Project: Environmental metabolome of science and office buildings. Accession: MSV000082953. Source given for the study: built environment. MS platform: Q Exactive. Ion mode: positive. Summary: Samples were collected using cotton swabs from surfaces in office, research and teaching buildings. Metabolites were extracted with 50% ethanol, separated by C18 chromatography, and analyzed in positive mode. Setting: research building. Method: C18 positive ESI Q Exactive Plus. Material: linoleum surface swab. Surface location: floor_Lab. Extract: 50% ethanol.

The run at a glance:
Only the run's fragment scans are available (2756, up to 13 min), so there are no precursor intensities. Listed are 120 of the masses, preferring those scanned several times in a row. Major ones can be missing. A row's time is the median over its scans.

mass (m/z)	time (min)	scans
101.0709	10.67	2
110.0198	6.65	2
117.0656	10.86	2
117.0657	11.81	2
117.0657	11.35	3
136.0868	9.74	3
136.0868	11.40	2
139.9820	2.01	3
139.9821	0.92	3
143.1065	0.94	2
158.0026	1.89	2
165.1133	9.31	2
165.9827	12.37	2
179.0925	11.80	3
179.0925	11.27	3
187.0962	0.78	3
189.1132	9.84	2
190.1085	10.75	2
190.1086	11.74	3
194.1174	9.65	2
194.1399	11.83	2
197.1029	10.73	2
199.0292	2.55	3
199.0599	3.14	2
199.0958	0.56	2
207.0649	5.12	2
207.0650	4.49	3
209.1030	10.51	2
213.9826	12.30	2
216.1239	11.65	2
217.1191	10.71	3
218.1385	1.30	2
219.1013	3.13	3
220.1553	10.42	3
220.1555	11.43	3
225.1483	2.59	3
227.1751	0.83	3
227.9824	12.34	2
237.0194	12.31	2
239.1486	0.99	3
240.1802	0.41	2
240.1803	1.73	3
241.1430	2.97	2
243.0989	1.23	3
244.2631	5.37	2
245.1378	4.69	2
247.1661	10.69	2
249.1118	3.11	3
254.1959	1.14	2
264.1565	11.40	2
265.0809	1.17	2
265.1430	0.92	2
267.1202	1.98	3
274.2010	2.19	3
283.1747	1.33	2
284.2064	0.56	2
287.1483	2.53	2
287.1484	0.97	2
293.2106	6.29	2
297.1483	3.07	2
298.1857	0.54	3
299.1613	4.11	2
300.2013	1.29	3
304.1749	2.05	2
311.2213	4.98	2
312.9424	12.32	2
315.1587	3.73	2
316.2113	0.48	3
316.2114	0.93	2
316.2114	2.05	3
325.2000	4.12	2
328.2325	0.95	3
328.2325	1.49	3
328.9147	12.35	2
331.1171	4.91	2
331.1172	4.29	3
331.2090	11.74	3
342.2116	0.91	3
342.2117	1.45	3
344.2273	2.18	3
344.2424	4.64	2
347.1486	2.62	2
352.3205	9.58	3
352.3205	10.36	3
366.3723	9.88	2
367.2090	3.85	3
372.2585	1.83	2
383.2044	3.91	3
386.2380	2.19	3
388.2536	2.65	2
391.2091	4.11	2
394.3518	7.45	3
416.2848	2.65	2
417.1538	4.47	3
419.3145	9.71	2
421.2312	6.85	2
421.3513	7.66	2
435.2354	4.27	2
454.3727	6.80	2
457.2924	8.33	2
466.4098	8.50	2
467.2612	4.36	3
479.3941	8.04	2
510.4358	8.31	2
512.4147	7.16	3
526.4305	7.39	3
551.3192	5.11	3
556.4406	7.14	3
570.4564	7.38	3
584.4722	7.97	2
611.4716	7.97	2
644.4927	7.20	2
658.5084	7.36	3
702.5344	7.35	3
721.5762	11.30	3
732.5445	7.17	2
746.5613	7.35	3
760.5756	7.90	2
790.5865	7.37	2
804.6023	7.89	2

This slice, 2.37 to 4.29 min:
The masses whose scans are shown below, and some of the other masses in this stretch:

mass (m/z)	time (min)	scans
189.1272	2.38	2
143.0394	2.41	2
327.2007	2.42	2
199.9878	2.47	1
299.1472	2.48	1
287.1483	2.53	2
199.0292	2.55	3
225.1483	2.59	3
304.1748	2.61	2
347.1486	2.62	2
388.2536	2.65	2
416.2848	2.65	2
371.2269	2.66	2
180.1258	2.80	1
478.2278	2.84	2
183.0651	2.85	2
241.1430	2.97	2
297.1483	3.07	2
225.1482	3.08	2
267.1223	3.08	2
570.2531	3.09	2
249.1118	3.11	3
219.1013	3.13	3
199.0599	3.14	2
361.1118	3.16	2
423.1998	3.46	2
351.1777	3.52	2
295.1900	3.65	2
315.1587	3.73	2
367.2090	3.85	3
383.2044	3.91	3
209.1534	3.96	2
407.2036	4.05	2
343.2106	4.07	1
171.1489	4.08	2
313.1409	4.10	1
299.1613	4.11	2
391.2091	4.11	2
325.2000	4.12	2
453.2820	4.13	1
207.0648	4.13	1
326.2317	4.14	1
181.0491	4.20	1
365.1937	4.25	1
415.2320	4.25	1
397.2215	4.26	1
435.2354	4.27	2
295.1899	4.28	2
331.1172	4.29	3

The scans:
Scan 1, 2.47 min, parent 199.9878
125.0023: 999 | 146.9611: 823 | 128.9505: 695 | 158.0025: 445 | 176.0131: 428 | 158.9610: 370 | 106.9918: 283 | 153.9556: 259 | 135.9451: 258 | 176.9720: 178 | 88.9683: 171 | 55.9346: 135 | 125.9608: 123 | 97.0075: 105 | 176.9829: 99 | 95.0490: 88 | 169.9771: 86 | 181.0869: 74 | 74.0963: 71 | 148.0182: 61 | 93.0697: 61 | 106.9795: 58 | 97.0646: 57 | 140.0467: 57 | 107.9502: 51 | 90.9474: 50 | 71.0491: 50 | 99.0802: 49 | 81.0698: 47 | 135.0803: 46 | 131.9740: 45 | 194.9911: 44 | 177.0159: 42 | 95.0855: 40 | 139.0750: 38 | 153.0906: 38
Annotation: Reads as iron adduct ion (FeC5H8N2O3+).

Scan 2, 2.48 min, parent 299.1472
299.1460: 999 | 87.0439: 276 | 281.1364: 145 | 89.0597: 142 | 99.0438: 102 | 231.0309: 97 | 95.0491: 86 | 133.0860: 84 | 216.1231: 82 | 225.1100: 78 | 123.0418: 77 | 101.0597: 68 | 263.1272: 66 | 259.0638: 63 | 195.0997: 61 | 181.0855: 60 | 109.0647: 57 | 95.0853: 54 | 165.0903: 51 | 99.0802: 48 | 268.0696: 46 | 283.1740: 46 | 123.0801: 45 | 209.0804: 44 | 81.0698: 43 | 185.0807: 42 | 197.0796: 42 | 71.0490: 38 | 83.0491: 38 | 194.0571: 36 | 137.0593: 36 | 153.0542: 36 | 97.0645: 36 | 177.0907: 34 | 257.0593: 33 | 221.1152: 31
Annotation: Mass differences fit H2O to 281.1364, 2 H2O to 263.1272. Small ions: 153.0542 C8H9O3+, 133.0860 C6H13O3+, 123.0801 C8H11O+, 109.0647 C7H9O+, 101.0597 C5H9O2+, 99.0802 C6H11O+, 99.0438 C5H7O2+, 97.0645 C6H9O+, 95.0853 C7H11+, 95.0491 C6H7O+, 89.0597 C4H9O2+, 87.0439 C4H7O2+, 83.0491 C5H7O+, 81.0698 C6H9+, 71.0490 C4H7O+. Possible markers: 133.0860 (polyethylene glycol unit), 89.0597 (polyethylene glycol unit).

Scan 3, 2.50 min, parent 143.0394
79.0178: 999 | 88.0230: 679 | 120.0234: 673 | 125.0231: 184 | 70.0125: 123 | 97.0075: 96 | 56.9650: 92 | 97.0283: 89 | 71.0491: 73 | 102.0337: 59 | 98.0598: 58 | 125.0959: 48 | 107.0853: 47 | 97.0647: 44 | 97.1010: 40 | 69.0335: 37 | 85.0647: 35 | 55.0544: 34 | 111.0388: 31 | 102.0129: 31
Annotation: Small ions: 98.0598 C5H8NO+, 71.0491 C4H7O+.

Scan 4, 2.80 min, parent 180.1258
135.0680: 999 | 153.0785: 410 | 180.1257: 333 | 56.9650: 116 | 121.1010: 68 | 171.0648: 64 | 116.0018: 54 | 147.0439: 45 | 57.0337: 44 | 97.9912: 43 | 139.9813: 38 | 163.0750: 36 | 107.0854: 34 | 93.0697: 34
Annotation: Likely Hexamethylphosphoramide, CN(C)P(=O)(N(C)C)N(C)C (C6H18N3OP, [M+H]+). Likely class: Organic phosphoric acids and derivatives.
Ranked candidates for C6H18N3OP [M+H]+: Hexamethylphosphoramide, CN(C)P(=O)(N(C)C)N(C)C (0.89); other (0.11)
Fragment ions: 180.1257 C6H19N3OP+ (precursor); 135.0680 C4H12N2OP+ (loss of C2H7N)

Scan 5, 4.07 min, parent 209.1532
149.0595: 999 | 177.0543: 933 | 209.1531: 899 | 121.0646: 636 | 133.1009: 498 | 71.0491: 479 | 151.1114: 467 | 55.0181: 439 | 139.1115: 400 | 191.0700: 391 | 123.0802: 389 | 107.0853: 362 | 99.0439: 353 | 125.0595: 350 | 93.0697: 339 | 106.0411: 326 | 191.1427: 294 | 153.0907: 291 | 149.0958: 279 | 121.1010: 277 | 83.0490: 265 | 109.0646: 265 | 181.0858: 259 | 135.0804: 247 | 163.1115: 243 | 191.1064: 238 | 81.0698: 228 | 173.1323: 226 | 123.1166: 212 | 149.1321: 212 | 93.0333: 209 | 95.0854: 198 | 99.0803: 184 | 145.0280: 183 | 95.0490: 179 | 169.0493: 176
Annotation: C13H21O2+; most likely C13H20O2 as [M+H]+. No structure assigned.
Fragment ions: 209.1531 C13H21O2+ (precursor); 191.1427 C13H19O+ (loss of H2O); 173.1323 C13H17+ (loss of 2 H2O); 163.1115 C11H15O+ (loss of C2H6O); 153.0907 C9H13O2+ (loss of C4H8); 151.1114 C10H15O+ (loss of C3H6O); 149.1321 C11H17+ (loss of C2H4O2); 149.0958 C10H13O+ (loss of C3H8O); 139.1115 C9H15O+ (loss of C4H6O); 135.0804 C9H11O+ (loss of C4H10O); 133.1009 C10H13+ (loss of C3H8O2); 125.0595 C7H9O2+ (loss of C6H12); 123.1166 C9H15+ (loss of C4H6O2); 123.0802 C8H11O+ (loss of C5H10O); 121.1010 C9H13+ (loss of C4H8O2); 121.0646 C8H9O+ (loss of C5H12O); 109.0646 C7H9O+ (loss of C6H12O); 107.0853 C8H11+ (loss of C5H10O2); 106.0411 C7H6O+•; 99.0803 C6H11O+ (loss of C7H10O); 99.0439 C5H7O2+ (loss of C8H14); 95.0854 C7H11+ (loss of C6H10O2); 95.0490 C6H7O+ (loss of C7H14O); 93.0697 C7H9+ (loss of C6H12O2); 93.0333 C6H5O+ (loss of C7H16O); 83.0490 C5H7O+ (loss of C8H14O); 81.0698 C6H9+ (loss of C7H12O2); 71.0491 C4H7O+ (loss of C9H14O); 55.0181 C3H3O+ (loss of C10H18O)

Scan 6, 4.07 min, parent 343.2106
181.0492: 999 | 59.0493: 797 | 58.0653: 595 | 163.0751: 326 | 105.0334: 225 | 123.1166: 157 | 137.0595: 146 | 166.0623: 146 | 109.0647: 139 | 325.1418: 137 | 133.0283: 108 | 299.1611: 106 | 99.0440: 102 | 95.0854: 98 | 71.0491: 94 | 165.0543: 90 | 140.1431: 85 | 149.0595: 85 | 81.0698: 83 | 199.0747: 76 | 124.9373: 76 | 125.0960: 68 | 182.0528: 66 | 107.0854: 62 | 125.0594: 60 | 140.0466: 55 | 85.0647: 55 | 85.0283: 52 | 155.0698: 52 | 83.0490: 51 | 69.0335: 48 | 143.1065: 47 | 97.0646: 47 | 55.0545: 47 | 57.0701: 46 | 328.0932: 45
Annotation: Reads as metal adduct ion.

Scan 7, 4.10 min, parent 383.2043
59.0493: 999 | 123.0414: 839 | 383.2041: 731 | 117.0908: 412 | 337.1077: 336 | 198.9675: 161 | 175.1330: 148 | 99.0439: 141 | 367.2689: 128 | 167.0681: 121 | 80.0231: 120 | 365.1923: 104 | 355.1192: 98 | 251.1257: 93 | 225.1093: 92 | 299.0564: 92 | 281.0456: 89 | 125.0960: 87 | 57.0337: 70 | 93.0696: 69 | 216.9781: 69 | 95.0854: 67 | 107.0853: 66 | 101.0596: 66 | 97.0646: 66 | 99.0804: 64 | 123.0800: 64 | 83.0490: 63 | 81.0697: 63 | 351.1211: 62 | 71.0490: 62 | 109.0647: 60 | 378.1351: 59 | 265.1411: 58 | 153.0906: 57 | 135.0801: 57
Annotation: Best ion formula, uncertain: C18H32NaO7+. This ion alone may not settle the call.
Fragment ions: 383.2041 C18H32NaO7+ (precursor); 365.1923 C18H30NaO6+ (loss of H2O); 265.1411 C13H22NaO4+ (loss of C5H10O3); 251.1257 C12H20NaO4+ (loss of C6H12O3); 225.1093 C10H18NaO4+ (loss of C8H14O3); 175.1330 C9H19O3+; 167.0681 C7H12NaO3+; 153.0906 C9H13O2+; 135.0801 C9H11O+; 125.0960 C8H13O+; 123.0800 C8H11O+; 123.0414 C5H8NaO2+; 117.0908 C6H13O2+; 109.0647 C7H9O+; 107.0853 C8H11+; 101.0596 C5H9O2+; 99.0804 C6H11O+; 99.0439 C5H7O2+; 97.0646 C6H9O+; 95.0854 C7H11+; 93.0696 C7H9+; 83.0490 C5H7O+; 81.0697 C6H9+; 71.0490 C4H7O+; 59.0493 C3H7O+; 57.0337 C3H5O+

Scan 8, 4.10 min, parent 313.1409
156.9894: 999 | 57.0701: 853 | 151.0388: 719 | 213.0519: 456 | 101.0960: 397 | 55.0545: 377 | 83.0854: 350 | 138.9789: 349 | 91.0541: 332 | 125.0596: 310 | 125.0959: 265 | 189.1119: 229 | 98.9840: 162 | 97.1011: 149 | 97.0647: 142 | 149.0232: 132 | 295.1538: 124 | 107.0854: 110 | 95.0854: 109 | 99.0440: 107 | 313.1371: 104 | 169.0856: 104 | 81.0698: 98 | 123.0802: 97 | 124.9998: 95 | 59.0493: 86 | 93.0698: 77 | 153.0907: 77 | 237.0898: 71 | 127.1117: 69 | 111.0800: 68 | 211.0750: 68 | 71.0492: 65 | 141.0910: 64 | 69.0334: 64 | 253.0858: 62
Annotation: Small ions: 141.0910 C8H13O2+, 127.1117 C8H15O+, 125.0959 C8H13O+, 125.0596 C7H9O2+, 123.0802 C8H11O+, 111.0800 C7H11O+, 107.0854 C8H11+, 101.0960 C6H13O+, 99.0440 C5H7O2+, 97.1011 C7H13+, 97.0647 C6H9O+, 95.0854 C7H11+, 93.0698 C7H9+, 91.0541 C7H7+, 83.0854 C6H11+, 81.0698 C6H9+, 71.0492 C4H7O+, 69.0334 C4H5O+, 59.0493 C3H7O+, 57.0701 C4H9+, 55.0545 C4H7+. Possible markers: 91.0541 (benzyl or tropylium). Formula candidates: C12H26O7P+ 0.10. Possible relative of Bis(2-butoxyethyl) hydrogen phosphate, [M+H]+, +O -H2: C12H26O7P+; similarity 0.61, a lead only.

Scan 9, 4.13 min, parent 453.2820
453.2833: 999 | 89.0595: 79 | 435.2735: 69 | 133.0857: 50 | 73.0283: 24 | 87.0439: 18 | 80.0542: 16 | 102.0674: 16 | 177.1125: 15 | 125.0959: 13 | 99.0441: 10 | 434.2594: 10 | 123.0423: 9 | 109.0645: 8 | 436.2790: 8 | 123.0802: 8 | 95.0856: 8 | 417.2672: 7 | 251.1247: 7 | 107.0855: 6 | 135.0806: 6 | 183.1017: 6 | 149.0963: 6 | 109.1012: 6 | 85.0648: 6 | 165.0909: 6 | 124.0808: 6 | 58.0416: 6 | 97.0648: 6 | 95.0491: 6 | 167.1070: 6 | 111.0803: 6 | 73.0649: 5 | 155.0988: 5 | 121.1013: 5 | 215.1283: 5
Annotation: C23H42NaO7+; most likely C23H42O7 as [M+Na]+. No structure assigned. A better scan would help confirm this.
Fragment ions: 453.2833 C23H42NaO7+ (precursor); 251.1247 C12H20NaO4+; 215.1283 C11H19O4+; 183.1017 C10H15O3+; 177.1125 C8H17O4+; 167.1070 C10H15O2+; 165.0909 C10H13O2+; 149.0963 C10H13O+; 135.0806 C9H11O+; 133.0857 C6H13O3+; 125.0959 C8H13O+; 123.0802 C8H11O+; 123.0423 C5H8NaO2+; 121.1013 C9H13+; 111.0803 C7H11O+; 109.1012 C8H13+; 109.0645 C7H9O+; 107.0855 C8H11+; 99.0441 C5H7O2+; 97.0648 C6H9O+; 95.0856 C7H11+; 95.0491 C6H7O+; 89.0595 C4H9O2+; 87.0439 C4H7O2+; 85.0648 C5H9O+; 73.0649 C4H9O+; 73.0283 C3H5O2+

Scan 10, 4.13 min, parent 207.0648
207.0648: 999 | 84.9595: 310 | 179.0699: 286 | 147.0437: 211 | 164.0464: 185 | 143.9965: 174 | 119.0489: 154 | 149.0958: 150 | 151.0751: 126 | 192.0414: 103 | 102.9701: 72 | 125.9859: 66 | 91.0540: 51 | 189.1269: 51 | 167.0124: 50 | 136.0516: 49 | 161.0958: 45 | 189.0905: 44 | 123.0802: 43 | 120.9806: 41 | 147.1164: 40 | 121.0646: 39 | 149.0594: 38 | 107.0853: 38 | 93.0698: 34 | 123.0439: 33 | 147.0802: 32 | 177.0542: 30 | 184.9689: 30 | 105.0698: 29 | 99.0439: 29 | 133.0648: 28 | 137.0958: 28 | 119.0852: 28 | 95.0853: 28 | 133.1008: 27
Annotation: The ion is C11H11O4+. A better scan would help confirm this.
Fragment ions: 207.0648 C11H11O4+ (precursor); 192.0414 C10H8O4+•; 179.0699 C10H11O3+ (loss of CO); 177.0542 C10H9O3+ (loss of CH2O); 164.0464 C9H8O3+•; 151.0751 C9H11O2+ (loss of C2O2); 149.0594 C9H9O2+ (loss of C2H2O2); 147.0437 C9H7O2+ (loss of C2H4O2); 136.0516 C8H8O2+•; 133.0648 C9H9O+ (loss of C2H2O3); 123.0802 C8H11O+ (loss of C3O3); 123.0439 C7H7O2+ (loss of C4H4O2); 121.0646 C8H9O+ (loss of C3H2O3); 119.0852 C9H11+ (loss of C2O4); 119.0489 C8H7O+ (loss of C3H4O3); 107.0853 C8H11+ (loss of C3O4); 105.0698 C8H9+ (loss of C3H2O4); 99.0439 C5H7O2+ (loss of C6H4O2); 93.0698 C7H9+ (loss of C4H2O4); 91.0540 C7H7+ (loss of C4H4O4)

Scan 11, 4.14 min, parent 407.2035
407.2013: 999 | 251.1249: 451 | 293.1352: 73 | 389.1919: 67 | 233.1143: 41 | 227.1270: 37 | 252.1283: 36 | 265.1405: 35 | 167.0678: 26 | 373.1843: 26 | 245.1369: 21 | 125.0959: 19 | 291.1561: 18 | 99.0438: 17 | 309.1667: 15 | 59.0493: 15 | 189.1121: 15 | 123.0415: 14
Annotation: Best ion formula, uncertain: C20H32NaO7+. A better scan would help confirm this.
Fragment ions: 407.2013 C20H32NaO7+ (precursor); 389.1919 C20H30NaO6+ (loss of H2O); 293.1352 C14H22NaO5+ (loss of C6H10O2); 265.1405 C13H22NaO4+ (loss of C7H10O3); 251.1249 C12H20NaO4+ (loss of C8H12O3); 233.1143 C12H18NaO3+ (loss of C8H14O4); 227.1270 C12H19O4+ (loss of C8H13NaO3); 167.0678 C7H12NaO3+; 125.0959 C8H13O+

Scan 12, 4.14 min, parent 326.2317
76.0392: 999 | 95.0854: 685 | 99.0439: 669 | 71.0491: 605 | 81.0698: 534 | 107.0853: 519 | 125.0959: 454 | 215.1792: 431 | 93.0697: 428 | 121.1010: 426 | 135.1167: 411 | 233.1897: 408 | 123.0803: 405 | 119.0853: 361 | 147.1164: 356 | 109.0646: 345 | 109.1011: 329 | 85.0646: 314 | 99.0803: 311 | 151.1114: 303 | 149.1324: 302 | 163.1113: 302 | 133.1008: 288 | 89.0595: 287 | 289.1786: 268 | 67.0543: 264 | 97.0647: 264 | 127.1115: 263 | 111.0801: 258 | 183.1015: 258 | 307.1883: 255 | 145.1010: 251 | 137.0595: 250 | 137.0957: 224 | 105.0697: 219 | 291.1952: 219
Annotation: The ion is C18H32NO4+. Likely class: Carboxylic acids and derivatives.
Fragment ions: 291.1952 C18H27O3+ (loss of H2O + NH3); 233.1897 C16H25O+ (loss of C2H7NO3); 215.1792 C16H23+; 183.1015 C10H15O3+ (loss of C8H17NO); 163.1113 C11H15O+ (loss of C7H17NO3); 151.1114 C10H15O+ (loss of C8H17NO3); 149.1324 C11H17+ (loss of C7H15NO4); 147.1164 C11H15+ (loss of C7H17NO4); 145.1010 C11H13+; 137.0957 C9H13O+ (loss of C9H19NO3); 137.0595 C8H9O2+ (loss of C10H23NO2); 135.1167 C10H15+ (loss of C8H17NO4); 133.1008 C10H13+ (loss of C8H19NO4); 127.1115 C8H15O+ (loss of C10H17NO3); 125.0959 C8H13O+; 123.0803 C8H11O+; 121.1010 C9H13+; 119.0853 C9H11+; 111.0801 C7H11O+; 109.1011 C8H13+; 109.0646 C7H9O+; 107.0853 C8H11+; 105.0697 C8H9+; 99.0803 C6H11O+; 99.0439 C5H7O2+; 97.0647 C6H9O+; 95.0854 C7H11+; 93.0697 C7H9+; 85.0646 C5H9O+; 81.0698 C6H9+; 76.0392 C2H6NO2+; 71.0491 C4H7O+; 67.0543 C5H7+

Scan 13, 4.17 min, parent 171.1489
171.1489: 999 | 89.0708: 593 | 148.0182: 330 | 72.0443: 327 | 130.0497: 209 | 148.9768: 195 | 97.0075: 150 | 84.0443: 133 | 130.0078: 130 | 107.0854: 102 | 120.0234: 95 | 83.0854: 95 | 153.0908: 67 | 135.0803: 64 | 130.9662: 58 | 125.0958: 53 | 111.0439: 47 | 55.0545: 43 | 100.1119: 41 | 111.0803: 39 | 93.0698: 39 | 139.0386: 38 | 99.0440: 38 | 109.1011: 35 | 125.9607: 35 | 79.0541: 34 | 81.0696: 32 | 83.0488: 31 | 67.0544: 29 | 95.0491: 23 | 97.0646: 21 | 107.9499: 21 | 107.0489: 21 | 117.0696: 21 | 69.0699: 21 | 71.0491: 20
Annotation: C9H19N2O+; most likely C9H18N2O as [M+H]+. No structure assigned. A better scan would help confirm this.
Fragment ions: 171.1489 C9H19N2O+ (precursor); 125.0958 C8H13O+ (loss of CH6N2); 111.0803 C7H11O+ (loss of C2H8N2); 109.1011 C8H13+ (loss of CH6N2O); 107.0854 C8H11+; 100.1119 C6H14N+ (loss of C3H5NO); 93.0698 C7H9+; 89.0708 C3H9N2O+ (loss of C6H10); 84.0443 C4H6NO+ (loss of C5H13N); 83.0854 C6H11+ (loss of C3H8N2O); 83.0488 C5H7O+ (loss of C4H12N2); 81.0696 C6H9+ (loss of C3H10N2O); 79.0541 C6H7+; 72.0443 C3H6NO+ (loss of C6H13N); 67.0544 C5H7+ (loss of C4H12N2O); 55.0545 C4H7+ (loss of C5H12N2O)

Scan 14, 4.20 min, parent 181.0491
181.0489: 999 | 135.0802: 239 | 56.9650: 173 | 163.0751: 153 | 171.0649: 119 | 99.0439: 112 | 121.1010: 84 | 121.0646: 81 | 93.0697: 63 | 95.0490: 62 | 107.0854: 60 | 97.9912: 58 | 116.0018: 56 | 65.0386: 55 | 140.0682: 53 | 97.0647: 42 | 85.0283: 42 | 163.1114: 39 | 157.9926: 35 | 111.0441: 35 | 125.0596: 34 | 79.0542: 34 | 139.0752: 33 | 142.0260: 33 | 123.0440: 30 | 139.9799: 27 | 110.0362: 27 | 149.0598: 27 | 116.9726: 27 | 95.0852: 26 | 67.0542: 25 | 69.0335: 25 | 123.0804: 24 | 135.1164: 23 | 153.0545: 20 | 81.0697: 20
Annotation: The ion is C9H9O4+.

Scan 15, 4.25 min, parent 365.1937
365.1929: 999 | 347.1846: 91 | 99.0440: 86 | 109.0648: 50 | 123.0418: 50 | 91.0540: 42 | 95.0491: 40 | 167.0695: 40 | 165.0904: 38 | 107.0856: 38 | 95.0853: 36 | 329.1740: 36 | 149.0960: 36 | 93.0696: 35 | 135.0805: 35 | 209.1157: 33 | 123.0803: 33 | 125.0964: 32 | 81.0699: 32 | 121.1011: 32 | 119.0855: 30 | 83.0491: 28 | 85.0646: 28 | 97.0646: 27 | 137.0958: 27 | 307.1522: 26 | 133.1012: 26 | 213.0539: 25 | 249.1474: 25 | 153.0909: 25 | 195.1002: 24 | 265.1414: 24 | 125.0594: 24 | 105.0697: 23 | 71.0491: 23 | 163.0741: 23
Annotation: Best ion formula, uncertain: C18H30NaO6+. A better scan would help confirm this.
Fragment ions: 365.1929 C18H30NaO6+ (precursor); 307.1522 C15H24NaO5+ (loss of C3H6O); 265.1414 C13H22NaO4+ (loss of C5H8O2); 249.1474 C15H21O3+; 167.0695 C9H11O3+ (loss of C9H19NaO3); 165.0904 C10H13O2+; 153.0909 C9H13O2+; 149.0960 C10H13O+; 137.0958 C9H13O+; 135.0805 C9H11O+; 133.1012 C10H13+; 125.0964 C8H13O+; 125.0594 C7H9O2+; 123.0803 C8H11O+; 123.0418 C5H8NaO2+; 121.1011 C9H13+; 119.0855 C9H11+; 109.0648 C7H9O+; 107.0856 C8H11+; 105.0697 C8H9+; 99.0440 C5H7O2+; 97.0646 C6H9O+; 95.0853 C7H11+; 95.0491 C6H7O+; 93.0696 C7H9+; 91.0540 C7H7+; 85.0646 C5H9O+; 83.0491 C5H7O+; 81.0699 C6H9+; 71.0491 C4H7O+

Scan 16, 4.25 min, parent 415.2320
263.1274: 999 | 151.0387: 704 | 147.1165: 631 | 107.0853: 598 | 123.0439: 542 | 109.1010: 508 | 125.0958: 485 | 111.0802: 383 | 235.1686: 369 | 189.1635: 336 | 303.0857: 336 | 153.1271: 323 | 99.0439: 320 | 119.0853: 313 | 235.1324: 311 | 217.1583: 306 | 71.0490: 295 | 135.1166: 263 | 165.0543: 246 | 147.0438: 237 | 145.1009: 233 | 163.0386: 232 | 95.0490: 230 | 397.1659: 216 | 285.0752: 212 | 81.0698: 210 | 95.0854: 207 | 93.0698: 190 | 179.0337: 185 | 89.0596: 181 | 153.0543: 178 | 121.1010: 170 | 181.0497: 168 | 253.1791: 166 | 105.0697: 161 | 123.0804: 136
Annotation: The ion is C21H35O8+. A better scan would help confirm this.
Fragment ions: 253.1791 C15H25O3+ (loss of C6H10O5); 235.1686 C15H23O2+ (loss of C6H12O6); 235.1324 C14H19O3+ (loss of C7H16O5); 217.1583 C15H21O+ (loss of C6H14O7); 189.1635 C14H21+; 181.0497 C9H9O4+; 179.0337 C9H7O4+; 165.0543 C9H9O3+; 163.0386 C9H7O3+; 153.1271 C10H17O+; 153.0543 C8H9O3+; 151.0387 C8H7O3+; 147.1165 C11H15+; 147.0438 C9H7O2+; 145.1009 C11H13+; 135.1166 C10H15+; 125.0958 C8H13O+; 123.0804 C8H11O+; 123.0439 C7H7O2+; 121.1010 C9H13+; 119.0853 C9H11+; 111.0802 C7H11O+; 109.1010 C8H13+; 107.0853 C8H11+; 105.0697 C8H9+; 99.0439 C5H7O2+; 95.0854 C7H11+; 95.0490 C6H7O+; 93.0698 C7H9+; 89.0596 C4H9O2+; 81.0698 C6H9+; 71.0490 C4H7O+

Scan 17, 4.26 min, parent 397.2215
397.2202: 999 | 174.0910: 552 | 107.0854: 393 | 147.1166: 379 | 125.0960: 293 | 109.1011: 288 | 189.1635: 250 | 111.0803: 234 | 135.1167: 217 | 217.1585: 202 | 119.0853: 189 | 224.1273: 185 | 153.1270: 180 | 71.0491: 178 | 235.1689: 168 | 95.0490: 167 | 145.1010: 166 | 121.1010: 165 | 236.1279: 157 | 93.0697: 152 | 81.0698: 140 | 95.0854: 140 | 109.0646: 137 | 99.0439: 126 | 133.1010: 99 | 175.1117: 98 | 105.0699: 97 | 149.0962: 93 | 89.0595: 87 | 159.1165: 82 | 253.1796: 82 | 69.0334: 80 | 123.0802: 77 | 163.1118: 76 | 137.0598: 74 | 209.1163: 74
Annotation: The ion is C21H33O7+.
Fragment ions: 397.2202 C21H33O7+ (precursor); 253.1796 C15H25O3+ (loss of C6H8O4); 235.1689 C15H23O2+ (loss of C6H10O5); 217.1585 C15H21O+ (loss of C6H12O6); 209.1163 C12H17O3+ (loss of C9H16O4); 189.1635 C14H21+; 175.1117 C12H15O+; 163.1118 C11H15O+; 159.1165 C12H15+; 153.1270 C10H17O+; 149.0962 C10H13O+; 147.1166 C11H15+; 145.1010 C11H13+; 137.0598 C8H9O2+; 135.1167 C10H15+; 133.1010 C10H13+; 125.0960 C8H13O+; 123.0802 C8H11O+; 121.1010 C9H13+; 119.0853 C9H11+; 111.0803 C7H11O+; 109.1011 C8H13+; 109.0646 C7H9O+; 107.0854 C8H11+; 105.0699 C8H9+; 99.0439 C5H7O2+; 95.0854 C7H11+; 95.0490 C6H7O+; 93.0697 C7H9+; 89.0595 C4H9O2+; 81.0698 C6H9+; 71.0491 C4H7O+; 69.0334 C4H5O+

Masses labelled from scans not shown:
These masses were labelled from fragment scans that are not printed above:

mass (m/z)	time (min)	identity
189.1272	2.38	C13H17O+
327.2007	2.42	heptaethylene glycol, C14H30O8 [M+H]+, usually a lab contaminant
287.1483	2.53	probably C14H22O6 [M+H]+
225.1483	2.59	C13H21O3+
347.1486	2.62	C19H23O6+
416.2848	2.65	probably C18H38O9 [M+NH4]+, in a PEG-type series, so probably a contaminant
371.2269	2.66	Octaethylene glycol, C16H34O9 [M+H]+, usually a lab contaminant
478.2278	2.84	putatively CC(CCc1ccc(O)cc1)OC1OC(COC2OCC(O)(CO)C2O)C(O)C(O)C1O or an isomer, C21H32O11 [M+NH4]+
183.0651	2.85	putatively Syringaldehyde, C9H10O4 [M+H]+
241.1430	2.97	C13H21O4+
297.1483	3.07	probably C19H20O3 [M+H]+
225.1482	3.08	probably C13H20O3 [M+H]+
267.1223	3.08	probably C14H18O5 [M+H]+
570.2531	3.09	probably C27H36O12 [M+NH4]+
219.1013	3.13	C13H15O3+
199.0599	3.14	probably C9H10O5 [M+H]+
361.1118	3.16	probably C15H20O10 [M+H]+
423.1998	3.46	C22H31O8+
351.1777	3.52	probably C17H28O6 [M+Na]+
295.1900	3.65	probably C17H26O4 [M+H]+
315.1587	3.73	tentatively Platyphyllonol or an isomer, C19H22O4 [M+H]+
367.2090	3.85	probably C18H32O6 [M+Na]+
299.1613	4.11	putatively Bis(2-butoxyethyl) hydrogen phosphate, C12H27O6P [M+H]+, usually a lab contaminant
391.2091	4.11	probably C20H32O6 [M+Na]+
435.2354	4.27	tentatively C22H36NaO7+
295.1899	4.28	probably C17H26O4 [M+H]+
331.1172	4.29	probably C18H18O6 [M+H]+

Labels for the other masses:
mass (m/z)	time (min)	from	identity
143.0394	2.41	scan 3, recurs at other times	unknown (perhaps background, or a peak's tail)
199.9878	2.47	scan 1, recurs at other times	probably an iron adduct ion (perhaps background, or a peak's tail)
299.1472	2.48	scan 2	unknown
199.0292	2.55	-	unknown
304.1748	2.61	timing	probably [M+NH4]+ of the molecule that gives 287.1483 (C14H22O6)
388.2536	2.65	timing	probably [M+NH4]+ of the molecule that gives 371.2269 (Octaethylene glycol), usually a lab contaminant
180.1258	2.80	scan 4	likely Hexamethylphosphoramide, C6H18N3OP [M+H]+, usually a lab contaminant
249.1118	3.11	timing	probably [M+H-H2O]+ of the molecule that gives 267.1223 (C14H18O5)
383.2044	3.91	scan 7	tentatively C18H32NaO7+
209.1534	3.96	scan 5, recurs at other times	probably C13H20O2 [M+H]+ (perhaps background, or a peak's tail)
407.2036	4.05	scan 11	tentatively C20H32NaO7+
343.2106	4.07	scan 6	probably a metal adduct ion
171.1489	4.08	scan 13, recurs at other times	probably C9H18N2O [M+H]+ (perhaps background, or a peak's tail)
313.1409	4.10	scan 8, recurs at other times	unknown (perhaps background, or a peak's tail)
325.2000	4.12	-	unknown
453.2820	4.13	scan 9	probably C23H42O7 [M+Na]+
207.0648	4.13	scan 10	probably C11H11O4+
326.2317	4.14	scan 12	C18H32NO4+
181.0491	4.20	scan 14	probably C9H9O4+
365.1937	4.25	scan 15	tentatively C18H30NaO6+
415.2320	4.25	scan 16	probably C21H35O8+
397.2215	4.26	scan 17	C21H33O7+

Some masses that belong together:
- At 2.53 min, 2 masses probably come from one molecule, C14H22O6: 287.1483 [M+H]+ and 304.1748 [M+NH4]+.
- At 2.66 min, 2 masses probably come from one molecule, Octaethylene glycol (C16H34O9), usually a lab contaminant: 371.2269 [M+H]+ and 388.2536 [M+NH4]+.
- At 3.08 min, 2 masses probably come from one molecule, C14H18O5: 267.1223 [M+H]+ and 249.1118 [M+H-H2O]+.